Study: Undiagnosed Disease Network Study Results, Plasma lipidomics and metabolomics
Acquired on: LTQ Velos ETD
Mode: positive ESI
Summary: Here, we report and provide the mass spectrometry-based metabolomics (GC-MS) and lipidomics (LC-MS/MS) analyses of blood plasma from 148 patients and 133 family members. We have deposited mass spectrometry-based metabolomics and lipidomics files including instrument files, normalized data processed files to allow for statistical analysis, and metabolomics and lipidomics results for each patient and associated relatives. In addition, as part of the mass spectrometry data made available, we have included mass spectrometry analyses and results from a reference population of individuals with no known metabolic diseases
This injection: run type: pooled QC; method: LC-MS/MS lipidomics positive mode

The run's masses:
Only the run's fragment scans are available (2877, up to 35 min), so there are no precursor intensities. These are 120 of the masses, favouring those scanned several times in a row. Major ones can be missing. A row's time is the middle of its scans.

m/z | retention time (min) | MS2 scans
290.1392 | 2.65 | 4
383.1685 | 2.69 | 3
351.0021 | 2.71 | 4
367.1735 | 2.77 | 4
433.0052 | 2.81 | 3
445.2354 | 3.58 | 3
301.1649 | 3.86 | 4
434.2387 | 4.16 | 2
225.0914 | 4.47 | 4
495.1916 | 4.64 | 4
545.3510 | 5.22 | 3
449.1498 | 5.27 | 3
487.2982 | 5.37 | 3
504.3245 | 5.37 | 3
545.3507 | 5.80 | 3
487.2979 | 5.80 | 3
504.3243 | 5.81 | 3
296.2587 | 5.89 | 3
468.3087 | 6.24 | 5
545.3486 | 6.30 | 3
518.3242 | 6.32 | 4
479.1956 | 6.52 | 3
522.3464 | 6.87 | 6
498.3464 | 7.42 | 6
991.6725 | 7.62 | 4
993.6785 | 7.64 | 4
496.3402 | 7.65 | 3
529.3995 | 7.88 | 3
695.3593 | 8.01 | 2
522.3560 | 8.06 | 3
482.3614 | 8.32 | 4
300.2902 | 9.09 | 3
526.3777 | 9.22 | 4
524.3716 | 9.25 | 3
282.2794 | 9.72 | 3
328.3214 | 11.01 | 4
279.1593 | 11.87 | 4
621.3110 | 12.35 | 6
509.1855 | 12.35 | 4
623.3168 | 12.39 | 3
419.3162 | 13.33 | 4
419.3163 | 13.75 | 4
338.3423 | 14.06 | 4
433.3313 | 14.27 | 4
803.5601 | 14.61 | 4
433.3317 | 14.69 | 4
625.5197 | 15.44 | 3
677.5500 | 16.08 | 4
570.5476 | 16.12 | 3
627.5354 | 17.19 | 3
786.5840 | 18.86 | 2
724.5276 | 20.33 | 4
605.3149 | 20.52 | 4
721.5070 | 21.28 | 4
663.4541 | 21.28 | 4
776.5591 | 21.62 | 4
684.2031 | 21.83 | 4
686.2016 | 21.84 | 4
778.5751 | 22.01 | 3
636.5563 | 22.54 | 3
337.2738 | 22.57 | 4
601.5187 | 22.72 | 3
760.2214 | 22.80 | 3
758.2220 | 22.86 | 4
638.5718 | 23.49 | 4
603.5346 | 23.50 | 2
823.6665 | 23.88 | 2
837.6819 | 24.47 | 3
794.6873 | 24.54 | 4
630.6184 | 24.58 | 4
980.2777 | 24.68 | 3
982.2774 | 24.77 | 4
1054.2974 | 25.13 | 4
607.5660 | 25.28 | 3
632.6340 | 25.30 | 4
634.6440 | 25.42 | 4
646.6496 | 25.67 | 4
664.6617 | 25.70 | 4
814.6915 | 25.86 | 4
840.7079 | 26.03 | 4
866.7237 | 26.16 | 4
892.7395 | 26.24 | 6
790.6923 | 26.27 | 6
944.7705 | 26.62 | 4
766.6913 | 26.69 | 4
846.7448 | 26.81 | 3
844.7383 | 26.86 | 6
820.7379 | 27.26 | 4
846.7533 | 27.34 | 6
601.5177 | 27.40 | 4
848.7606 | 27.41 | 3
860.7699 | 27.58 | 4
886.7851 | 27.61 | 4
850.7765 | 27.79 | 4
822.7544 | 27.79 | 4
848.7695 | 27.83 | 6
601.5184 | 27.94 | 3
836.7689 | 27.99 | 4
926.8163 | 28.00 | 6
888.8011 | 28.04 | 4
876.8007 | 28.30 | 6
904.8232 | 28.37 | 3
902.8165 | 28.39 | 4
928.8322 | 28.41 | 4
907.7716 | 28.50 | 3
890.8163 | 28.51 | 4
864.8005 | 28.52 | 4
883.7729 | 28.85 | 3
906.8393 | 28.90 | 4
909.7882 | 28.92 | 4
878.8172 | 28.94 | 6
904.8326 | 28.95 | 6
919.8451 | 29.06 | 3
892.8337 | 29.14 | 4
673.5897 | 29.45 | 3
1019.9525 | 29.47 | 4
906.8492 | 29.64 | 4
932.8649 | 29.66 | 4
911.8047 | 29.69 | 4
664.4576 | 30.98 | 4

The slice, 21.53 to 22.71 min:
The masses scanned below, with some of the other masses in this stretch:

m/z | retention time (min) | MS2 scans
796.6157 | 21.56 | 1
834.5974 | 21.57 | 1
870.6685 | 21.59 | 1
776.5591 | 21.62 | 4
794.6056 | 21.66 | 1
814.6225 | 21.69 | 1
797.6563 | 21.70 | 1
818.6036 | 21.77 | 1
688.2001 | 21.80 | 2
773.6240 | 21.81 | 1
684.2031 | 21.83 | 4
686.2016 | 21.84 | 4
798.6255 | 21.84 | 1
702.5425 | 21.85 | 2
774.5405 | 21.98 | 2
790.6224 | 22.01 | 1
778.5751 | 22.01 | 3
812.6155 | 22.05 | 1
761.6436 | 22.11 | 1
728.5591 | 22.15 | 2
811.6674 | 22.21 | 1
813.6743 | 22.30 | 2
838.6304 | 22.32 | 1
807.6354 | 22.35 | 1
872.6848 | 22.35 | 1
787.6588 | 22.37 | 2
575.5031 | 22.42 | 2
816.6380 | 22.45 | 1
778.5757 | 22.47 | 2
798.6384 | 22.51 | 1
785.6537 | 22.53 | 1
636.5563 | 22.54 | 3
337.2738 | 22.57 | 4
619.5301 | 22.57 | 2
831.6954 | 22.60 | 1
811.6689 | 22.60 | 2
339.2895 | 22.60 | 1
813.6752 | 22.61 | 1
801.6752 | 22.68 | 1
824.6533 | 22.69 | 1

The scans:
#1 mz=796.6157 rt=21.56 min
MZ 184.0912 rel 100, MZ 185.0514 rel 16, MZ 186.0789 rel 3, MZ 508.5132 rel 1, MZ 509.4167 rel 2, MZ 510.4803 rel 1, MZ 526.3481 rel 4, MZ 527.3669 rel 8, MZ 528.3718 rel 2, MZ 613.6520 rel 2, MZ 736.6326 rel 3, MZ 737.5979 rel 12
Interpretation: Tentative composition C46H85NO7P+. What was isolated is the M+2 isotope of that ion.

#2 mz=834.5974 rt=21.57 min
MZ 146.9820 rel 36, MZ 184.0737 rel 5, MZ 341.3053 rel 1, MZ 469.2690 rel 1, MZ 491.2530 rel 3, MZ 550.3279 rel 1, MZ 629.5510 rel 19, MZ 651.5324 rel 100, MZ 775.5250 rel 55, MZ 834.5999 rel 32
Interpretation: Tentative composition C46H86NNaO8P+. (p = 0.59).
Peaks: 146.9820: C2H5NaO4P+ | 775.5250: C43H77NaO8P+ (loss of C3H9N) | 834.5999: precursor

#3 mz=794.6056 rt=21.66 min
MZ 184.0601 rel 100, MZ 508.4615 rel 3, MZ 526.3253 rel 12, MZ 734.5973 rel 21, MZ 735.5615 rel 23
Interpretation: C46H85NO7P+; most likely C46H86NO8P as [M+H-H2O]+. No structure assigned. (p = 0.78).
Peaks: 184.0601: C8H10NO4+ | 734.5973: C45H83O5P+•

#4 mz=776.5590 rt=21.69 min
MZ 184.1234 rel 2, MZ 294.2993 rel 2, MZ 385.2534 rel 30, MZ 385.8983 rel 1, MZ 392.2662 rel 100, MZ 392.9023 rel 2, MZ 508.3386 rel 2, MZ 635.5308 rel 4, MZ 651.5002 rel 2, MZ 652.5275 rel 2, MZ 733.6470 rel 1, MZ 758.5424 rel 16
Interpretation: Tentative composition C45H79NO7P+. A better scan would help confirm this.

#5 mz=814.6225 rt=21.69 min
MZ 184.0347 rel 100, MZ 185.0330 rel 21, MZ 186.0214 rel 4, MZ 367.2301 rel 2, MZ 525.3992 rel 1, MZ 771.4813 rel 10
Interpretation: Tentative composition C46H87NO8P+. What was isolated is the M+2 isotope of that ion.

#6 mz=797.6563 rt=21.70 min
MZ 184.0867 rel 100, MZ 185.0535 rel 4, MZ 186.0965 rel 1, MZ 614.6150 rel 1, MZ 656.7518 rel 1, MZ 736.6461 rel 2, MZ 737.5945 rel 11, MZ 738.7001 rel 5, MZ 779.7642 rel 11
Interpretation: A weak lead: SM 41:3;O2, C46H89N2O6P, [M+H]+. A better scan would help confirm this. (p = 0.54).
Peaks: 737.5945: C43H82N2O5P+ (loss of C3H8O)

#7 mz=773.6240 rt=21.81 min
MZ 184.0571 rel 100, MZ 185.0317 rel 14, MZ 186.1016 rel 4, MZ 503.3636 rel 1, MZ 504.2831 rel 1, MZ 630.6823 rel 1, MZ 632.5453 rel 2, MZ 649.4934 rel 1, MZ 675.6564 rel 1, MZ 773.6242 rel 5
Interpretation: Tentative composition C44H87NO7P+. What was isolated is the M+1 isotope of that ion.

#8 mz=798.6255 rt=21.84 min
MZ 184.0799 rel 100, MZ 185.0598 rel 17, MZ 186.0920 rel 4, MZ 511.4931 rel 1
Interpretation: Tentative composition C46H87NO7P+. What was isolated is the M+2 isotope of that ion.

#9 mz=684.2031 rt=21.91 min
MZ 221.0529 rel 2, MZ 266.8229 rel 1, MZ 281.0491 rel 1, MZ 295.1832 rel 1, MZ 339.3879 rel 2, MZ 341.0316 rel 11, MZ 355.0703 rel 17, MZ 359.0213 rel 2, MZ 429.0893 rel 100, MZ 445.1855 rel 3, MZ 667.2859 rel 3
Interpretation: Reads as siloxane background ion. A better scan would help confirm this. (p = 0.93)

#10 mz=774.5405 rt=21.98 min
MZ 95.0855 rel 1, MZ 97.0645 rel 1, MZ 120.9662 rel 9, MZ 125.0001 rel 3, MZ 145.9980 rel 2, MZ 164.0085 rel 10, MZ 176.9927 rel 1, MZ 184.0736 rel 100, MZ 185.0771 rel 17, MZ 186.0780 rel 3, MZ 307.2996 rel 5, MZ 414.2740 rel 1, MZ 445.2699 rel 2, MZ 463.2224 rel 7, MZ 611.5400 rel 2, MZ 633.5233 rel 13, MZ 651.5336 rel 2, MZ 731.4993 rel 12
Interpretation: Tentative composition C43H78NNaO7P+. A better scan would help confirm this. (p = 0.68).
Peaks: 164.0085: C2H8NNaO4P+ | 307.2996: C21H39O+ | 463.2224: C23H37NaO6P+ | 731.4993: C41H73NaO7P+ (loss of C2H5N)

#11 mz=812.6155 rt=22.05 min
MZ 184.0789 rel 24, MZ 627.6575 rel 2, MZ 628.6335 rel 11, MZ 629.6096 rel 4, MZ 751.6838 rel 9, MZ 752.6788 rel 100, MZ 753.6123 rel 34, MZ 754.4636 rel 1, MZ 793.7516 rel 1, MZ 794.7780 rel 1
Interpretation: Tentative composition C46H87NO8P+. Some main peaks are unassigned, so the spectrum may be mixed.

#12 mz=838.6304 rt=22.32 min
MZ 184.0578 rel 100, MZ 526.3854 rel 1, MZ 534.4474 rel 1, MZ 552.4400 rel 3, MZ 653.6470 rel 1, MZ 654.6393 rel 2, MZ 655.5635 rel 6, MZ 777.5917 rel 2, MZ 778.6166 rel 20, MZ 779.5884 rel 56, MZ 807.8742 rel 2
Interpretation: Tentative composition C48H89NO8P+. A better scan would help confirm this.

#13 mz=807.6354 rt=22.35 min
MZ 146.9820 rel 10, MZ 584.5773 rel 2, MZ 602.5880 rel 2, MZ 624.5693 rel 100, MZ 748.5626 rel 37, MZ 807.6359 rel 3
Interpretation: A weak lead: SM 40:2;O2, C45H89N2O6P, [M+Na]+. (p = 0.51).
Peaks: 146.9820: C2H5NaO4P+ | 748.5626: C42H80NNaO6P+ (loss of C3H9N) | 807.6359: precursor

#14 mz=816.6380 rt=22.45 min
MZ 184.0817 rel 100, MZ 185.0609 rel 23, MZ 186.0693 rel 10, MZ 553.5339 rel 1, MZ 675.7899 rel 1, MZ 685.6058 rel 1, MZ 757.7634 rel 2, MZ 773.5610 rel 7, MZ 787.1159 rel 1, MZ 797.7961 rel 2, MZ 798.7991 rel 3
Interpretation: Tentative composition C46H89NO8P+. What was isolated is the M+2 isotope of that ion.

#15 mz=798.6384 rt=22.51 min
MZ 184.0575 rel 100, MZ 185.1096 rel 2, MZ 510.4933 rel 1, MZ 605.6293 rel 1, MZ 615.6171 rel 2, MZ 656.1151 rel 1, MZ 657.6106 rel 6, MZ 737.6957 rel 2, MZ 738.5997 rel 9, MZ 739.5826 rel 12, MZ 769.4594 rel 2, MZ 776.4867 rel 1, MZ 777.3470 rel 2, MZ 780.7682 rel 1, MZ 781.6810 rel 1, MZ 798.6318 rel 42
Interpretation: Tentative composition C46H89NO7P+. A better scan would help confirm this.

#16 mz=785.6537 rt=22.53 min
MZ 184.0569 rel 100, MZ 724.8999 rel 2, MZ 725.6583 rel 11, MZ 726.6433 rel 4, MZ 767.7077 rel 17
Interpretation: Tentative composition C45H90N2O6P+. A better scan would help confirm this. Some main peaks are unassigned, so the spectrum may be mixed.

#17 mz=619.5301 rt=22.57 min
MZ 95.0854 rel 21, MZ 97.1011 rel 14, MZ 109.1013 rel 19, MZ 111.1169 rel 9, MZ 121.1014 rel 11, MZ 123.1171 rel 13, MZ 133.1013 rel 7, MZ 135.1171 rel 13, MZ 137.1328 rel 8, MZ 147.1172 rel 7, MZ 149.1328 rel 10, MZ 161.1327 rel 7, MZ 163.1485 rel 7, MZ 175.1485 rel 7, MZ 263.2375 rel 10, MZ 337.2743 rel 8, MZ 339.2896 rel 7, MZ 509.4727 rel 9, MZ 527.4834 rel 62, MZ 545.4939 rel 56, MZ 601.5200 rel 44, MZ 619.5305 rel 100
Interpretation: Ion formula C39H71O5+; adduct and structure open. (p = 0.97).
Peaks: 95.0854: C7H11+ | 97.1011: C7H13+ | 109.1013: C8H13+ | 111.1169: C8H15+ | 121.1014: C9H13+ | 123.1171: C9H15+ | 133.1013: C10H13+ | 135.1171: C10H15+ | 137.1328: C10H17+ | 147.1172: C11H15+ | 149.1328: C11H17+ | 161.1327: C12H17+ | 163.1485: C12H19+ | 175.1485: C13H19+ | 263.2375: C18H31O+ | 337.2743: C21H37O3+ | 339.2896: C21H39O3+ | 509.4727: C36H61O+ | 527.4834: C36H63O2+ (loss of C3H8O3) | 545.4939: C36H65O3+ (loss of C3H6O2) | 601.5200: C39H69O4+ (loss of H2O) | 619.5305: precursor

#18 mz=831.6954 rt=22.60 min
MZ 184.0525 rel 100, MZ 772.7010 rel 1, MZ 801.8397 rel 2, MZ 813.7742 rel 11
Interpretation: C47H96N2O7P+; most likely C47H95N2O7P as [M+H]+. No structure assigned. A better scan would help confirm this. (p = 0.77)

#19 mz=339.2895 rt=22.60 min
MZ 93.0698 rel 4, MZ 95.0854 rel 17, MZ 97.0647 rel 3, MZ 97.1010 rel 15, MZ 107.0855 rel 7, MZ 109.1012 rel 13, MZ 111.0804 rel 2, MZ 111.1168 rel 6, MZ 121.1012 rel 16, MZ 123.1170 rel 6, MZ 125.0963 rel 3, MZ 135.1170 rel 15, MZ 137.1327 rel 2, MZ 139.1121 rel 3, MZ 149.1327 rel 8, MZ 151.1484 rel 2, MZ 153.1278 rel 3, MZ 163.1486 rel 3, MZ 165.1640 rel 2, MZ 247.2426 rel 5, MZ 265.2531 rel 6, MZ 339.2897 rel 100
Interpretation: C21H40O4, seen as [M+H-H2O]+: MG 18:1.
Peaks: 93.0698: C7H9+ | 95.0854: C7H11+ | 97.0647: C6H9O+ | 97.1010: C7H13+ | 107.0855: C8H11+ | 109.1012: C8H13+ | 111.0804: C7H11O+ | 111.1168: C8H15+ | 121.1012: C9H13+ | 123.1170: C9H15+ | 125.0963: C8H13O+ | 135.1170: C10H15+ | 137.1327: C10H17+ | 139.1121: C9H15O+ | 149.1327: C11H17+ | 151.1484: C11H19+ | 153.1278: C10H17O+ | 163.1486: C12H19+ | 165.1640: C12H21+ | 247.2426: C18H31+ (loss of C3H8O3) | 265.2531: C18H33O+ (loss of C3H6O2) | 339.2897: precursor

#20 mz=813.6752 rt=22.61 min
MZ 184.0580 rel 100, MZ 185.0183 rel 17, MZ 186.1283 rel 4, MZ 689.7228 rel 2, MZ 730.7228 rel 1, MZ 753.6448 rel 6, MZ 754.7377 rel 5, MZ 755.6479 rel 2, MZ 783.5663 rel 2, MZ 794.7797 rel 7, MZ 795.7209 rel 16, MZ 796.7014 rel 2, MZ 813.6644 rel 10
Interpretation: Tentative composition C47H92N2O6P+. What was isolated is the M+2 isotope of that ion.

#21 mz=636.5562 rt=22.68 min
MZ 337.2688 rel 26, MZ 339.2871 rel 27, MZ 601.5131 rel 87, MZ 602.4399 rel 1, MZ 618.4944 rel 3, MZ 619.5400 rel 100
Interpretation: Tentative composition C39H74NO5+. A better scan would help confirm this. Some main peaks are unassigned, so the spectrum may be mixed.

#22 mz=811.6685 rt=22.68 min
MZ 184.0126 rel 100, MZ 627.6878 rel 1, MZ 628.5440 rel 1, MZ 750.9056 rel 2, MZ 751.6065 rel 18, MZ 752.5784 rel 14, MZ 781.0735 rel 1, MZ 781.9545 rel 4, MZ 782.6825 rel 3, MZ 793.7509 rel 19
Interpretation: Likely the lipid SM 42:3;O2 (C47H91N2O6P, [M+H]+). A better scan would help confirm this. (p = 0.75)

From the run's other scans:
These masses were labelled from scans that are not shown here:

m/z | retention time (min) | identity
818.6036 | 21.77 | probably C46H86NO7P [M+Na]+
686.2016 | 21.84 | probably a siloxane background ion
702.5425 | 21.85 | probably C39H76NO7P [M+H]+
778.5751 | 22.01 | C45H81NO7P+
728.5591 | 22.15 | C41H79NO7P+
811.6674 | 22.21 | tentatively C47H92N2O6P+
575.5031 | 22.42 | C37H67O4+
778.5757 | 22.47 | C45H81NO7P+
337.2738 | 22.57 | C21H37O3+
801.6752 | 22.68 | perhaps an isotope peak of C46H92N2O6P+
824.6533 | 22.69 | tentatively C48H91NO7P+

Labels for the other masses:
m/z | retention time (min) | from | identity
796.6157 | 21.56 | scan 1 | perhaps an isotope peak of C46H85NO7P+
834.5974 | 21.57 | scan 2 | tentatively C46H86NNaO8P+
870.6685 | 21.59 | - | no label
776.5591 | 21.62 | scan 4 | tentatively C45H79NO7P+
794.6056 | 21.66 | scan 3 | probably C46H86NO8P [M+H-H2O]+
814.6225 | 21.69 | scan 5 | perhaps an isotope peak of C46H87NO8P+
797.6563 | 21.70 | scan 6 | tentatively SM 41:3;O2, C46H89N2O6P [M+H]+
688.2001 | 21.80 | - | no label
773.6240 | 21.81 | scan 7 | perhaps an isotope peak of C44H87NO7P+
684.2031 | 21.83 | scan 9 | probably a siloxane background ion
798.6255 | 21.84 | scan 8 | perhaps an isotope peak of C46H87NO7P+
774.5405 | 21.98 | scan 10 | tentatively C43H78NNaO7P+
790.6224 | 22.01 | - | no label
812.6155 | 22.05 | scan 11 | tentatively C46H87NO8P+ (the spectrum may be mixed)
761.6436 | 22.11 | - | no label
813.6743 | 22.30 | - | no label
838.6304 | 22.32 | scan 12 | tentatively C48H89NO8P+
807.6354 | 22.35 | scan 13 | tentatively SM 40:2;O2, C45H89N2O6P [M+Na]+
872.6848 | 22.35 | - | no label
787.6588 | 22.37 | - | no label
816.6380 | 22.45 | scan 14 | perhaps an isotope peak of C46H89NO8P+
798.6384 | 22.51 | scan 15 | tentatively C46H89NO7P+
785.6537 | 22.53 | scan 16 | tentatively C45H90N2O6P+ (the spectrum may be mixed)
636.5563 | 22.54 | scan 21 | tentatively C39H74NO5+ (the spectrum may be mixed)
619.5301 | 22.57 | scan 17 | C39H71O5+
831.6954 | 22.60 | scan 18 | probably C47H95N2O7P [M+H]+
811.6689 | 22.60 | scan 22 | likely SM 42:3;O2, C47H91N2O6P [M+H]+
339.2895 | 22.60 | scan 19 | putatively MG 18:1, C21H40O4 [M+H-H2O]+
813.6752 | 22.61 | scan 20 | perhaps an isotope peak of C47H92N2O6P+